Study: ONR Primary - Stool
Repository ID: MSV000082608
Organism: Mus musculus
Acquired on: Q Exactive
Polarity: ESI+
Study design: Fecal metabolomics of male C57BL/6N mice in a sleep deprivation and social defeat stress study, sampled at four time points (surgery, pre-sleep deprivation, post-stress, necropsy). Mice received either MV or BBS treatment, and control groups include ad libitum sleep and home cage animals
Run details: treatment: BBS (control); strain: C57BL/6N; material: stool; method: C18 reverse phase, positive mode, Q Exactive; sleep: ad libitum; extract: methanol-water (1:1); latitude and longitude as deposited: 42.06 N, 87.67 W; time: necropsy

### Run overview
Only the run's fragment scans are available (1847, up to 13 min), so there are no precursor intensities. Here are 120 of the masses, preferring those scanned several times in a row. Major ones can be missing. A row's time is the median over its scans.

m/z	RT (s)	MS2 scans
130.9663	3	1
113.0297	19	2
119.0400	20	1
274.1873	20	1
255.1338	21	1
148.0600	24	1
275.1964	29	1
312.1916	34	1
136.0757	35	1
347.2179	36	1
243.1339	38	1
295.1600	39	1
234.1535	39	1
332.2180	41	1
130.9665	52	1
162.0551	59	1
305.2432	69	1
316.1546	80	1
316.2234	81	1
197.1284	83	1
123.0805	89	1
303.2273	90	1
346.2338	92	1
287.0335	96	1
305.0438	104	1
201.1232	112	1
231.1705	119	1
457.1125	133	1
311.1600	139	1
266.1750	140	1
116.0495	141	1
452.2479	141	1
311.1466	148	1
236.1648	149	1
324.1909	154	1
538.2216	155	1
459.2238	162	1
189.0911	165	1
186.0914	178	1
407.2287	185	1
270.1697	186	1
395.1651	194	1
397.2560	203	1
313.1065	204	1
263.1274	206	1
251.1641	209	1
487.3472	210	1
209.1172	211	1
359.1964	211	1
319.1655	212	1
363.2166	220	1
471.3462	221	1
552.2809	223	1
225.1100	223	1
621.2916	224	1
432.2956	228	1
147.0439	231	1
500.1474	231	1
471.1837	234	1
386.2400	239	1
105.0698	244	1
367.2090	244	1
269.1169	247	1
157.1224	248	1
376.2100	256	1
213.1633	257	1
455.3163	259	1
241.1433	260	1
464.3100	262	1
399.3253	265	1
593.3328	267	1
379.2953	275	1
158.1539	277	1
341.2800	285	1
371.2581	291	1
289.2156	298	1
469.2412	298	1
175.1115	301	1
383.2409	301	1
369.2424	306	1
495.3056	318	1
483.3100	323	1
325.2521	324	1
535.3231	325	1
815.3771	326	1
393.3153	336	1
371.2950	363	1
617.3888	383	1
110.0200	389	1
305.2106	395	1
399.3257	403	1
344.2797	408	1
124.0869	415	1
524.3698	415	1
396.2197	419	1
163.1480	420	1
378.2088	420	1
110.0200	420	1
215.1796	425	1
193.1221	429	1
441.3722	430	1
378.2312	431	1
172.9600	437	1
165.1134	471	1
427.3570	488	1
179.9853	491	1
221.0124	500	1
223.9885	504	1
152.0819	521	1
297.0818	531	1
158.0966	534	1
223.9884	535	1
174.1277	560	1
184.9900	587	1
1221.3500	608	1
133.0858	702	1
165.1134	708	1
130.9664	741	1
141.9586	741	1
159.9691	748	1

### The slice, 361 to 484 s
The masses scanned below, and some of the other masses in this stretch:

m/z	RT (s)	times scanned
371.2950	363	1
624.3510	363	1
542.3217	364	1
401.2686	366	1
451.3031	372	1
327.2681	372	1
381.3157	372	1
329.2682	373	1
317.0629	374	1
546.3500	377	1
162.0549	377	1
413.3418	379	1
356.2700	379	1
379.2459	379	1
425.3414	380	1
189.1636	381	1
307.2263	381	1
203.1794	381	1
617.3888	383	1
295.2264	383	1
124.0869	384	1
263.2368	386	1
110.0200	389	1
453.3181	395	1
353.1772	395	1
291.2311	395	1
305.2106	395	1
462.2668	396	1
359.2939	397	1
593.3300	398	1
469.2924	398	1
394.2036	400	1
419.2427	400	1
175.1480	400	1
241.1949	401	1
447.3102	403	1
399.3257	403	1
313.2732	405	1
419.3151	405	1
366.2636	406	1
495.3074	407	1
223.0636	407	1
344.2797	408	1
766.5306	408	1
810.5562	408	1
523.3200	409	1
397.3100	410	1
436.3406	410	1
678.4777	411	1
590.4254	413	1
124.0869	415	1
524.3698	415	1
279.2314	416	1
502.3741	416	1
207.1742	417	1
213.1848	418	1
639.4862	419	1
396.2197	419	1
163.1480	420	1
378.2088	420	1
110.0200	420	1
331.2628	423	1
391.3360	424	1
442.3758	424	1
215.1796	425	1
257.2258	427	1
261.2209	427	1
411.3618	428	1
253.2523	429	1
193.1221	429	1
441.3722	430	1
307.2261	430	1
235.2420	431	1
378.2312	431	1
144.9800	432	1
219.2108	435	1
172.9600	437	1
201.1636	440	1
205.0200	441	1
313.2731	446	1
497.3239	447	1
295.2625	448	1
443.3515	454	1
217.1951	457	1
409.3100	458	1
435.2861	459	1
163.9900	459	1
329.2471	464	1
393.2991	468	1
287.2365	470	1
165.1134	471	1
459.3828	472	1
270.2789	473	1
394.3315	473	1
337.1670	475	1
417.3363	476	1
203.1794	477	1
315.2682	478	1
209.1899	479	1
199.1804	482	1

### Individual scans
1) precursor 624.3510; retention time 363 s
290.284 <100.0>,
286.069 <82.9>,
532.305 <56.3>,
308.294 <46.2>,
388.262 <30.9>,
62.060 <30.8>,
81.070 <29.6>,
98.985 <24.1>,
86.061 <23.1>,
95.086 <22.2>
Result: Fragments with one fitting formula: 95.086 C7H11+, 86.061 C4H8NO+, 81.070 C6H9+, 62.060 C2H8NO+.

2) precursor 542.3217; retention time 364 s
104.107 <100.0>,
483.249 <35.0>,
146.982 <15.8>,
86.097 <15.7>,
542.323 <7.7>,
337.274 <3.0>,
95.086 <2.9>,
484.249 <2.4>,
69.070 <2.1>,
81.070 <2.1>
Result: C26H50NNaO7P+; most likely C26H50NO7P as [M+Na]+. No structure assigned. Estimated probability 0.99.
Peak assignments:
86.097 = C5H12N+
104.107 = C5H14NO+
146.982 = C2H5NaO4P+
483.249 = C23H41NaO7P+
542.323 = C26H50NNaO7P+ (precursor)

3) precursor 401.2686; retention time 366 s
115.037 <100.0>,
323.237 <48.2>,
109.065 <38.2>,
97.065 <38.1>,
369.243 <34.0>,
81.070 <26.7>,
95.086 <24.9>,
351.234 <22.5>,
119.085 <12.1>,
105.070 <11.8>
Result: C25H37O4+; most likely C25H36O4 as [M+H]+. No structure assigned. Estimated probability 0.91. Class: Steroids and steroid derivatives.
Peak assignments:
81.070 = C6H9+
95.086 = C7H11+
97.065 = C6H9O+
105.070 = C8H9+
109.065 = C7H9O+
119.085 = C9H11+
323.237 = C23H31O+
369.243 = C24H33O3+
Chance of each structure for C25H36O4 [M+H]+:
0.13 COC(=O)CCC(C)C1CCC2C3CCC4=CC(=O)CCC4(C)C3CC(=O)C12C (in silico)
0.04 COC(=O)CCCC1CCC2C3CCC4(C)CC(=O)C=CC4(C)C3CC(=O)C12C
0.04 COC(=O)CCC(C)C1CCC2C3C(=O)CC4=CC(=O)CCC4(C)C3CCC12C
0.79 something else

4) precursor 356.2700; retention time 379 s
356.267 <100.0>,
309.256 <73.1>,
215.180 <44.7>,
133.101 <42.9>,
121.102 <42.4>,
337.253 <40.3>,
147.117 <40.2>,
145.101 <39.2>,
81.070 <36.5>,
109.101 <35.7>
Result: Fragments with one fitting formula: 147.117 C11H15+, 145.101 C11H13+, 133.101 C10H13+, 121.102 C9H13+, 109.101 C8H13+, 81.070 C6H9+.

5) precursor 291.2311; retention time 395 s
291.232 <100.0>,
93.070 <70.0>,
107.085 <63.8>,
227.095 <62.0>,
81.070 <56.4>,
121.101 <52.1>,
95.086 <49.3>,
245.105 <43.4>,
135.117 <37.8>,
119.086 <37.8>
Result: Ion formula C19H31O2+; adduct and structure open. Estimated probability 1.00. Class: Fatty Acyls.
Peak assignments:
81.070 = C6H9+
93.070 = C7H9+
95.086 = C7H11+
107.085 = C8H11+
119.086 = C9H11+
121.101 = C9H13+
135.117 = C10H15+
291.232 = C19H31O2+ (precursor)

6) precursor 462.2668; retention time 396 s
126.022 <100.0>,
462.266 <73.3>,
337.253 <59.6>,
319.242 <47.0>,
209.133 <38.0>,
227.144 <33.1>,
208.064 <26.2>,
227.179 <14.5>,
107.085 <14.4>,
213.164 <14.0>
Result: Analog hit: taurohyocholic acid | CC(CCC(=O)NCCS(=O)(=O)O)C1CCC2C3C(O)C(O)C4CC(O)CCC4(C)C3CCC12C | [M+H-2H2O]+ | delta -18.0106 | -H2O. That gives C26H40NO4S+. Treat the relationship as a lead only.
Peak assignments:
107.085 = C8H11+
126.022 = C2H8NO3S+
208.064 = C7H14NO4S+
209.133 = C16H17+
213.164 = C16H21+
227.144 = C16H19O+
227.179 = C17H23+
319.242 = C24H31+
337.253 = C24H33O+
462.266 = C26H40NO4S+ (precursor)

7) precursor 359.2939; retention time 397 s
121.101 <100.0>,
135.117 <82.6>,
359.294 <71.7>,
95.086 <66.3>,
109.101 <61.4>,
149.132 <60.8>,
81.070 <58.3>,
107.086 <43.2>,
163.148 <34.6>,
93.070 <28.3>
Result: [M+H-H2O]+ of Lithocholic acid (C24H40O3); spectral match. C(CC(C)C1CCC2C3CCC4CC(O)CCC4(C)C3CCC12C)C(=O)O. (Lipids and lipid-like molecules > Steroids and steroid derivatives).
Peak assignments:
81.070 = C6H9+
93.070 = C7H9+
95.086 = C7H11+
107.086 = C8H11+
109.101 = C8H13+
121.101 = C9H13+
135.117 = C10H15+
149.132 = C11H17+
163.148 = C12H19+
359.294 = C24H39O2+ (precursor)

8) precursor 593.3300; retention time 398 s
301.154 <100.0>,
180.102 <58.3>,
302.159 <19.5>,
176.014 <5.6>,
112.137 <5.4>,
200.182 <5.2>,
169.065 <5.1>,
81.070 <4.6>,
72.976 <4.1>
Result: Ion formula C33H45N4O6+; adduct and structure open. Estimated probability 1.00. Class: Tetrapyrroles and derivatives.
Peak assignments:
81.070 = C6H9+
169.065 = C12H9O+
180.102 = C10H14NO2+
301.154 = C17H21N2O3+

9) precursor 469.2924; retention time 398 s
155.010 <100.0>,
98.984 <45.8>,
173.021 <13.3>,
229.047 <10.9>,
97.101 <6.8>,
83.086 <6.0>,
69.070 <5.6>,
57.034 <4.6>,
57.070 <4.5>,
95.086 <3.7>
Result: Lipid LPG O-16:1 (C22H45O8P, [M+H]+); chains and positions are not fixed. Estimated probability 0.93.
Peak assignments:
57.034 = C3H5O+
57.070 = C4H9+
69.070 = C5H9+
83.086 = C6H11+
97.101 = C7H13+
98.984 = H4O4P+
155.010 = C3H8O5P+
173.021 = C3H10O6P+
229.047 = C6H14O7P+

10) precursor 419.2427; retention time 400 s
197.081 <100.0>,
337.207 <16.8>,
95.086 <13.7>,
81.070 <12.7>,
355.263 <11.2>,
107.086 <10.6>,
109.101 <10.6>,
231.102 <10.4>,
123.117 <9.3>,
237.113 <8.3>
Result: Ion formula C24H35O6+; adduct and structure open. Estimated probability 0.99. Class: Prenol lipids.
Peak assignments:
81.070 = C6H9+
95.086 = C7H11+
107.086 = C8H11+
109.101 = C8H13+
123.117 = C9H15+
197.081 = C10H13O4+
231.102 = C14H15O3+
237.113 = C13H17O4+

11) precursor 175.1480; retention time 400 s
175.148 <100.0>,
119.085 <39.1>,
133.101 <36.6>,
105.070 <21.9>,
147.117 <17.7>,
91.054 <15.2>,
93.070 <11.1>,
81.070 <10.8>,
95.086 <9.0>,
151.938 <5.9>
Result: Ion formula C13H19+; adduct and structure open. Estimated probability 1.00.
Peak assignments:
81.070 = C6H9+
91.054 = C7H7+
93.070 = C7H9+
95.086 = C7H11+
105.070 = C8H9+
119.085 = C9H11+
133.101 = C10H13+
147.117 = C11H15+
175.148 = C13H19+ (precursor)
Chance of each structure for C13H20O [M+H-H2O]+:
0.12 2,5,5-trimethyl-1,3,6,7-tetrahydronaphthalen-2-ol, CC1(O)CC=C2C(=CCCC2(C)C)C1
0.03 CC1=CC2=CC(O)CC(C)(C)C2CC1 (in silico)
0.85 something else

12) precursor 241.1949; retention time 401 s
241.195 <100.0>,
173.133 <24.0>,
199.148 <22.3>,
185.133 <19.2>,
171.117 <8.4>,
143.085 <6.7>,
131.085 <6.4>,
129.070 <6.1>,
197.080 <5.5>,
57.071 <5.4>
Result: Ion formula C18H25+; adduct and structure open. Estimated probability 0.99.
Peak assignments:
57.071 = C4H9+
129.070 = C10H9+
131.085 = C10H11+
143.085 = C11H11+
171.117 = C13H15+
173.133 = C13H17+
185.133 = C14H17+
199.148 = C15H19+
241.195 = C18H25+ (precursor)

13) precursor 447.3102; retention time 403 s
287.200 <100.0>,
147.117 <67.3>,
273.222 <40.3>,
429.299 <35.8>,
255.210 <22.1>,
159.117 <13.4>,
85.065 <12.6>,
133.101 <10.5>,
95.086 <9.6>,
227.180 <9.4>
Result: Ion formula C27H43O5+; adduct and structure open. Estimated probability 0.99.
Peak assignments:
85.065 = C5H9O+
95.086 = C7H11+
133.101 = C10H13+
147.117 = C11H15+
159.117 = C12H15+
227.180 = C17H23+
255.210 = C19H27+
273.222 = C19H29O+
287.200 = C19H27O2+
429.299 = C27H41O4+

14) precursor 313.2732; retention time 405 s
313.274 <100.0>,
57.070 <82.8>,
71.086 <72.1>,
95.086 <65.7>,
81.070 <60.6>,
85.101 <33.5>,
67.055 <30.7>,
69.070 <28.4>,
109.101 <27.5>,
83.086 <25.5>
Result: Ion formula C19H37O3+; adduct and structure open. Estimated probability 1.00. Class: Glycerolipids.
Peak assignments:
57.070 = C4H9+
67.055 = C5H7+
69.070 = C5H9+
71.086 = C5H11+
81.070 = C6H9+
83.086 = C6H11+
85.101 = C6H13+
95.086 = C7H11+
109.101 = C8H13+
313.274 = C19H37O3+ (precursor)

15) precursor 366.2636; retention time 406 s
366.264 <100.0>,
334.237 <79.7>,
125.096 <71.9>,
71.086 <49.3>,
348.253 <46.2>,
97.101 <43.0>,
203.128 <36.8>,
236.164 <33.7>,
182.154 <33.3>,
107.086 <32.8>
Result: Ion formula C21H36NO4+; adduct and structure open. Estimated probability 0.98.
Peak assignments:
71.086 = C5H11+
97.101 = C7H13+
107.086 = C8H11+
125.096 = C8H13O+
182.154 = C11H20NO+
203.128 = C10H19O4+
236.164 = C14H22NO2+
334.237 = C20H32NO3+
348.253 = C21H34NO3+
366.264 = C21H36NO4+ (precursor)

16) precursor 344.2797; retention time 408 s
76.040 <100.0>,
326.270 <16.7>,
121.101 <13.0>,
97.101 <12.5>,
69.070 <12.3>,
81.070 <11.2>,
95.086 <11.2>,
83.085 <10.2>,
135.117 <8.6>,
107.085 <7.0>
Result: Ion formula C19H38NO4+; adduct and structure open. Estimated probability 1.00. Class: Carboxylic acids and derivatives.
Peak assignments:
69.070 = C5H9+
76.040 = C2H6NO2+
81.070 = C6H9+
83.085 = C6H11+
95.086 = C7H11+
97.101 = C7H13+
107.085 = C8H11+
121.101 = C9H13+
135.117 = C10H15+
326.270 = C19H36NO3+

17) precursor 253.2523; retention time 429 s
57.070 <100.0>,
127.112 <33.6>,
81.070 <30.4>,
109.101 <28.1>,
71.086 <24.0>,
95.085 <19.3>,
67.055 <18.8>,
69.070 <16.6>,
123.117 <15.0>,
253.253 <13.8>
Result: Ion formula C17H33O+; adduct and structure open. Estimated probability 1.00. Class: Fatty Acyls.
Peak assignments:
57.070 = C4H9+
67.055 = C5H7+
69.070 = C5H9+
71.086 = C5H11+
81.070 = C6H9+
95.085 = C7H11+
109.101 = C8H13+
123.117 = C9H15+
127.112 = C8H15O+
253.253 = C17H33O+ (precursor)

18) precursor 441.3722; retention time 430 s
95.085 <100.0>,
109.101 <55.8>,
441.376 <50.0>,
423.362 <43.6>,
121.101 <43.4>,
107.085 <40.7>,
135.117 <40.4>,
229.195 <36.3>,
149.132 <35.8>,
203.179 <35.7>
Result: Ion formula C30H49O2+; adduct and structure open. Estimated probability 1.00. Class: Prenol lipids.
Peak assignments:
95.085 = C7H11+
107.085 = C8H11+
109.101 = C8H13+
121.101 = C9H13+
135.117 = C10H15+
149.132 = C11H17+
203.179 = C15H23+
229.195 = C17H25+
423.362 = C30H47O+
441.376 = C30H49O2+ (precursor)

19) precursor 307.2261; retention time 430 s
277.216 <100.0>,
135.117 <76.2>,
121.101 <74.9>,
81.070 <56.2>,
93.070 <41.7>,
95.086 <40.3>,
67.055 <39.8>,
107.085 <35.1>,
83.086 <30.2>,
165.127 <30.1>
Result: Ion formula C19H31O3+; adduct and structure open. Estimated probability 1.00.
Peak assignments:
67.055 = C5H7+
81.070 = C6H9+
83.086 = C6H11+
93.070 = C7H9+
95.086 = C7H11+
107.085 = C8H11+
121.101 = C9H13+
135.117 = C10H15+
165.127 = C11H17O+
277.216 = C18H29O2+

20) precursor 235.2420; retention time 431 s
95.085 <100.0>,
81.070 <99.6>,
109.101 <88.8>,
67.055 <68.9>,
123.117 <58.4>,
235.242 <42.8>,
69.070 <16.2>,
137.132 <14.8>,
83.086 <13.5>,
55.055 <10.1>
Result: Ion formula C17H31+; adduct and structure open. Estimated probability 1.00.
Peak assignments:
55.055 = C4H7+
67.055 = C5H7+
69.070 = C5H9+
81.070 = C6H9+
83.086 = C6H11+
95.085 = C7H11+
109.101 = C8H13+
123.117 = C9H15+
137.132 = C10H17+
235.242 = C17H31+ (precursor)
Chance of each structure:
0.09 heptadeca-8,10-dien-7-ol, CCCCCCC=CC=CC(O)CCCCCC as [M+H-H2O]+
0.09 heptadeca-9,11-dien-8-ol, CCCCCC=CC=CC(O)CCCCCCC as [M+H-H2O]+
0.09 heptadeca-7,9-dien-6-ol, CCCCCCCC=CC=CC(O)CCCCC as [M+H-H2O]+
0.08 3Z,6Z,9Z-Heptadecatriene, CCC=CCC=CCC=CCCCCCCC as [M+H]+
0.65 something else

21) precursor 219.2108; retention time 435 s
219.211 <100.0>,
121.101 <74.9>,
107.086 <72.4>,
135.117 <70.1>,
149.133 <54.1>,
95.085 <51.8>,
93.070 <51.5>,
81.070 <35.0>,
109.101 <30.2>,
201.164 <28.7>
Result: Ion formula C16H27+; adduct and structure open. Estimated probability 1.00.
Peak assignments:
81.070 = C6H9+
93.070 = C7H9+
95.085 = C7H11+
107.086 = C8H11+
109.101 = C8H13+
121.101 = C9H13+
135.117 = C10H15+
149.133 = C11H17+
219.211 = C16H27+ (precursor)

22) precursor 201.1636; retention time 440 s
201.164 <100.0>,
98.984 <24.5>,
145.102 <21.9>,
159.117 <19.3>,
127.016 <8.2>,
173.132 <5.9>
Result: Ion formula C15H21+; adduct and structure open. Estimated probability 0.98.
Peak assignments:
145.102 = C11H13+
159.117 = C12H15+
173.132 = C13H17+
201.164 = C15H21+ (precursor)

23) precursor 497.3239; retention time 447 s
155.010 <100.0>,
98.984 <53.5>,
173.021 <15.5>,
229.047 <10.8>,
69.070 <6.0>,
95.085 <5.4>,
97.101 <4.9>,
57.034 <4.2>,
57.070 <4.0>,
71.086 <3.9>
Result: Lipid LPG O-18:1 (C24H49O8P, [M+H]+); chains and positions are not fixed. Estimated probability 0.94.
Peak assignments:
57.034 = C3H5O+
57.070 = C4H9+
69.070 = C5H9+
95.085 = C7H11+
97.101 = C7H13+
98.984 = H4O4P+
155.010 = C3H8O5P+
173.021 = C3H10O6P+
229.047 = C6H14O7P+

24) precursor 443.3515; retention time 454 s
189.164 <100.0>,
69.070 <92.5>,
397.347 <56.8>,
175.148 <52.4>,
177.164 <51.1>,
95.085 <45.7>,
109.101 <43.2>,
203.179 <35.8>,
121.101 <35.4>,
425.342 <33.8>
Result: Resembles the [M+H]+ spectrum of Betulonic acid (C=C(C)C1CCC2(C(=O)O)CCC3(C)C(CCC4C5(C)CCC(=O)C(C)(C)C5CCC43C)C12, m/z 455.3520); the precursor differs by -C. That gives C29H46O3 ([M+H]+). The formula is firmer than the structure.
Peak assignments:
69.070 = C5H9+
95.085 = C7H11+
109.101 = C8H13+
121.101 = C9H13+
175.148 = C13H19+
177.164 = C13H21+
189.164 = C14H21+
203.179 = C15H23+
397.347 = C28H45O+
425.342 = C29H45O2+

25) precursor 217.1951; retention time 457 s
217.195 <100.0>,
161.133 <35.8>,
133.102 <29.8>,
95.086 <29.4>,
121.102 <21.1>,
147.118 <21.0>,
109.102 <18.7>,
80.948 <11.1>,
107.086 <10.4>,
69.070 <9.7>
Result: Ion formula C16H25+; adduct and structure open. Estimated probability 1.00.
Peak assignments:
69.070 = C5H9+
95.086 = C7H11+
107.086 = C8H11+
109.102 = C8H13+
121.102 = C9H13+
133.102 = C10H13+
147.118 = C11H15+
161.133 = C12H17+
217.195 = C16H25+ (precursor)

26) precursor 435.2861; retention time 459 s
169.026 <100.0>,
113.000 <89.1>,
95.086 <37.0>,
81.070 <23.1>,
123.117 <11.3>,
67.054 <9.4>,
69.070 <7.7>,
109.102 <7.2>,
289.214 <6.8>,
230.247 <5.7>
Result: C22H44O6P+; most likely C22H43O6P as [M+H]+. No structure assigned. Estimated probability 0.97.
Peak assignments:
67.054 = C5H7+
69.070 = C5H9+
81.070 = C6H9+
95.086 = C7H11+
109.102 = C8H13+
113.000 = CH6O4P+
123.117 = C9H15+
169.026 = C4H10O5P+
Chance of each structure for C22H43O6P [M+H]+:
0.15 CCCCCCCCC=CCCCCCCC=COCC(O)COP(=O)(O)OC (in silico)
0.85 something else

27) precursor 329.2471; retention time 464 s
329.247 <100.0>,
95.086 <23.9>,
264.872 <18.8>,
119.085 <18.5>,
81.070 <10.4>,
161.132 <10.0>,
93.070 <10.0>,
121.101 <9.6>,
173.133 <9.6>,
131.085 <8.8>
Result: Ion formula C22H33O2+; adduct and structure open. Estimated probability 1.00.
Peak assignments:
81.070 = C6H9+
93.070 = C7H9+
95.086 = C7H11+
119.085 = C9H11+
121.101 = C9H13+
131.085 = C10H11+
161.132 = C12H17+
173.133 = C13H17+
329.247 = C22H33O2+ (precursor)

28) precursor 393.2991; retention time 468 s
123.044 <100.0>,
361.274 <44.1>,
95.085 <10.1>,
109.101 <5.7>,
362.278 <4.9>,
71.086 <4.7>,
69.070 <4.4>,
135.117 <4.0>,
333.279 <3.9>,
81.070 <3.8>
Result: C24H41O4+; most likely C24H40O4 as [M+H]+. No structure assigned. Estimated probability 0.91.
Peak assignments:
69.070 = C5H9+
71.086 = C5H11+
95.085 = C7H11+
109.101 = C8H13+
123.044 = C7H7O2+
135.117 = C10H15+
361.274 = C23H37O3+
Chance of each structure for C24H40O4 [M+H]+:
0.13 COC(=O)CCCCCCCCCCCCCCCCc1cc(O)cc(O)c1 (in silico)
0.87 something else

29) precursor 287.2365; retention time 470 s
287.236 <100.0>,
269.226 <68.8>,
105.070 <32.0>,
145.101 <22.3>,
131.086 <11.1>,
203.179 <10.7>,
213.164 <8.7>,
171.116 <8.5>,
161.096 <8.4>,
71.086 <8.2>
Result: Ion formula C20H31O+; adduct and structure open. Estimated probability 1.00.
Peak assignments:
71.086 = C5H11+
105.070 = C8H9+
131.086 = C10H11+
145.101 = C11H13+
161.096 = C11H13O+
171.116 = C13H15+
203.179 = C15H23+
213.164 = C16H21+
269.226 = C20H29+
287.236 = C20H31O+ (precursor)

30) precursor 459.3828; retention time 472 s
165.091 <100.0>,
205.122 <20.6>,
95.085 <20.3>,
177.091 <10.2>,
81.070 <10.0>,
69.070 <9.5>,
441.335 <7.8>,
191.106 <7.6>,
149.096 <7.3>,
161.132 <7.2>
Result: Ion formula C30H51O3+; adduct and structure open. Estimated probability 1.00. Class: Prenol lipids.
Peak assignments:
69.070 = C5H9+
81.070 = C6H9+
95.085 = C7H11+
149.096 = C10H13O+
161.132 = C12H17+
165.091 = C10H13O2+
177.091 = C11H13O2+
191.106 = C12H15O2+
205.122 = C13H17O2+

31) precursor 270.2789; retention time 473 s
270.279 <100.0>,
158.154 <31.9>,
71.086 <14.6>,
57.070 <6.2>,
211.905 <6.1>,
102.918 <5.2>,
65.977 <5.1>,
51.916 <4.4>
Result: C17H36NO+; most likely C17H35NO as [M+H]+. No structure assigned. Estimated probability 0.94.
Peak assignments:
57.070 = C4H9+
71.086 = C5H11+
158.154 = C9H20NO+
270.279 = C17H36NO+ (precursor)
Chance of each structure for C17H35NO [M+H]+:
0.28 N,N-bis(2-ethylhexyl)formamide, CCCCC(CC)CN(C=O)CC(CC)CCCC
0.06 N,N-dioctylformamide, CCCCCCCCN(C=O)CCCCCCCC
0.04 N-octylnonanamide, CCCCCCCCNC(=O)CCCCCCCC
0.62 something else

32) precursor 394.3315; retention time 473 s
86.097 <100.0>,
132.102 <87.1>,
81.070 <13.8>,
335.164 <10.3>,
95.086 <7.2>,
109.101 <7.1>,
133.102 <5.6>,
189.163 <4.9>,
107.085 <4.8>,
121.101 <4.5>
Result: C24H43NO3, seen as [M+H]+: FA 18:2 amide of leucine. (N-acyl amide).
Peak assignments:
81.070 = C6H9+
86.097 = C5H12N+
95.086 = C7H11+
109.101 = C8H13+
132.102 = C6H14NO2+

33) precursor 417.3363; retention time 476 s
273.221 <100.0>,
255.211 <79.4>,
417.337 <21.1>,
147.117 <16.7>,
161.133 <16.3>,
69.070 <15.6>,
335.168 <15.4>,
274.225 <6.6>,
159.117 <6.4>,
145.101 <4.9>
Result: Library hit: Tigogenin; C27H44O3; [M+H]+; CC1CCC2(OC1)OC1CC3C4CCC5CC(O)CCC5(C)C4CCC3(C)C1C2C.
Peak assignments:
69.070 = C5H9+
145.101 = C11H13+
147.117 = C11H15+
159.117 = C12H15+
161.133 = C12H17+
255.211 = C19H27+
273.221 = C19H29O+
417.337 = C27H45O3+ (precursor)

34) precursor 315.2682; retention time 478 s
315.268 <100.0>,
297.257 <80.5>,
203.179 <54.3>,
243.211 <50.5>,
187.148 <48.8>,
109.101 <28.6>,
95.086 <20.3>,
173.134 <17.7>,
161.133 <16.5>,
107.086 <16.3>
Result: Ion formula C22H35O+; adduct and structure open. Estimated probability 1.00. Class: Steroids and steroid derivatives.
Peak assignments:
95.086 = C7H11+
107.086 = C8H11+
109.101 = C8H13+
161.133 = C12H17+
187.148 = C14H19+
203.179 = C15H23+
243.211 = C18H27+
297.257 = C22H33+
315.268 = C22H35O+ (precursor)

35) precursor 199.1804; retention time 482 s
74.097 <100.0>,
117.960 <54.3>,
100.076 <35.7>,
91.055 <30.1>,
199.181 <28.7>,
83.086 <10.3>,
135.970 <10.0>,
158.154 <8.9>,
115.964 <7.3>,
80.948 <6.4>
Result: C11H23N2O+; most likely C11H22N2O as [M+H]+. No structure assigned. Estimated probability 0.95. Class: Organic carbonic acids and derivatives.
Peak assignments:
74.097 = C4H12N+
83.086 = C6H11+
91.055 = C7H7+
100.076 = C5H10NO+
158.154 = C9H20NO+
199.181 = C11H23N2O+ (precursor)
Chance of each structure for C11H22N2O [M+H]+:
0.38 3-cyclohexyl-1,1-diethylurea, CCN(CC)C(=O)NC1CCCCC1
0.62 something else

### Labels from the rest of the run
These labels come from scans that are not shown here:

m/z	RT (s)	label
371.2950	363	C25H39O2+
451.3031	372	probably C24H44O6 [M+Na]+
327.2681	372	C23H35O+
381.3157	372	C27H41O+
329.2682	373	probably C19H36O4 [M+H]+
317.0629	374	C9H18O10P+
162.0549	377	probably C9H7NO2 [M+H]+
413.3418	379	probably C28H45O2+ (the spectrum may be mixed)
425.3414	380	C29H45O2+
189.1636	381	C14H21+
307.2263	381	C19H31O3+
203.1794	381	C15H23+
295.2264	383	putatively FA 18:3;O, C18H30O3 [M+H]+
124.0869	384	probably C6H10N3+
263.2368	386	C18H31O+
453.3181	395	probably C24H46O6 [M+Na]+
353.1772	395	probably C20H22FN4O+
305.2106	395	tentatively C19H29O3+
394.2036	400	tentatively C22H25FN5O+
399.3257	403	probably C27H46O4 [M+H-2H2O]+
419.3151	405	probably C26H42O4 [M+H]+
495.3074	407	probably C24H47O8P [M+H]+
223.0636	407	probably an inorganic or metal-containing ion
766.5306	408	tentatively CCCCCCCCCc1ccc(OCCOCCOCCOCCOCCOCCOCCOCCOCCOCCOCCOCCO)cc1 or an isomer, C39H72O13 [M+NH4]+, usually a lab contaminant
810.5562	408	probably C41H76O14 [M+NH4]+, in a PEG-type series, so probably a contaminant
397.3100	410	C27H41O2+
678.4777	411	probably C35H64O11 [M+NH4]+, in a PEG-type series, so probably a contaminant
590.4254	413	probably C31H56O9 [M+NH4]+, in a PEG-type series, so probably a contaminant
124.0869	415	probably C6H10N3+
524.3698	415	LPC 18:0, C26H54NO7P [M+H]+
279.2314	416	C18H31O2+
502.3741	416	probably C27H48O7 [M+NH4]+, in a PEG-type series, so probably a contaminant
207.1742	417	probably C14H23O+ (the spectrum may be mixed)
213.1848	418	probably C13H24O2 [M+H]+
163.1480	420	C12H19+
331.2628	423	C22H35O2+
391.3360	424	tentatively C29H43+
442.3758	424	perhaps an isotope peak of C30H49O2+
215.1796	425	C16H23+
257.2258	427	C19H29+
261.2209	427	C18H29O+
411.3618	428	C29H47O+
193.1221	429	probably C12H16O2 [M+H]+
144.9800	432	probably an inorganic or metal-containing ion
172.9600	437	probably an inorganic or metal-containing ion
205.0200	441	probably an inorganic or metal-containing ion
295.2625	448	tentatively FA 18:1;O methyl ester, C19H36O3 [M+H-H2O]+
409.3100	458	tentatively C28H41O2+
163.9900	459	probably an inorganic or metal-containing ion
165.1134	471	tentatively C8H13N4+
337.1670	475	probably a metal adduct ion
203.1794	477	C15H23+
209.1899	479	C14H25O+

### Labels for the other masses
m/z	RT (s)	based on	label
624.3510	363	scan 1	not assigned
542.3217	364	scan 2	probably C26H50NO7P [M+Na]+
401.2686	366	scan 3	probably C25H36O4 [M+H]+
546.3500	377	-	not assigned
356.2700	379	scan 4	not assigned
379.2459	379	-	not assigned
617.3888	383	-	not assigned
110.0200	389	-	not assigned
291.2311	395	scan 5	C19H31O2+
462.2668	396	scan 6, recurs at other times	C26H40NO4S+ (perhaps background, or a peak's tail)
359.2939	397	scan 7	putatively Lithocholic acid, C24H40O3 [M+H-H2O]+
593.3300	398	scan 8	C33H45N4O6+
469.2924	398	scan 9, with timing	LPG O-16:1, C22H45O8P [M+H]+, though it may just be [M+K]+ of the molecule that gives 453.3181 (C24H46O6)
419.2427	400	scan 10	C24H35O6+
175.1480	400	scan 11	C13H19+
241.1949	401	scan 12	C18H25+
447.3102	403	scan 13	C27H43O5+
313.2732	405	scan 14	C19H37O3+
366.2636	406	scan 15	C21H36NO4+
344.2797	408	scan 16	C19H38NO4+
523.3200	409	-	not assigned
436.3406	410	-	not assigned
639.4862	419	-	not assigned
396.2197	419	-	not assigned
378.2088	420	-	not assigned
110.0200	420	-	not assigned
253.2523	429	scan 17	C17H33O+
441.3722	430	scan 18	C30H49O2+
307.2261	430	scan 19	C19H31O3+
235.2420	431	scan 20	C17H31+
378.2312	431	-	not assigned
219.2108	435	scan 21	C16H27+
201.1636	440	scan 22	C15H21+
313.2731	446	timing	probably [M+H]+ of the molecule that gives 295.2625 (tentatively FA 18:1;O methyl ester)
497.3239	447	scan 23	LPG O-18:1, C24H49O8P [M+H]+
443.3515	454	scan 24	probably C29H46O3 [M+H]+
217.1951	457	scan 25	C16H25+
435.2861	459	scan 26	probably C22H43O6P [M+H]+
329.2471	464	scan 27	C22H33O2+
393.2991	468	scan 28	probably C24H40O4 [M+H]+
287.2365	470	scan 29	C20H31O+
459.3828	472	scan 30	C30H51O3+
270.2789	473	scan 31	probably C17H35NO [M+H]+
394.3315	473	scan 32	putatively FA 18:2 amide of leucine, C24H43NO3 [M+H]+
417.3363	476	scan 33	putatively Tigogenin, C27H44O3 [M+H]+
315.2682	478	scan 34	C22H35O+
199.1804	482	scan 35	probably C11H22N2O [M+H]+

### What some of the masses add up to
- At 448 s, 2 masses probably come from one molecule, tentatively FA 18:1;O methyl ester (C19H36O3): 295.2625 [M+H-H2O]+ and 313.2731 [M+H]+.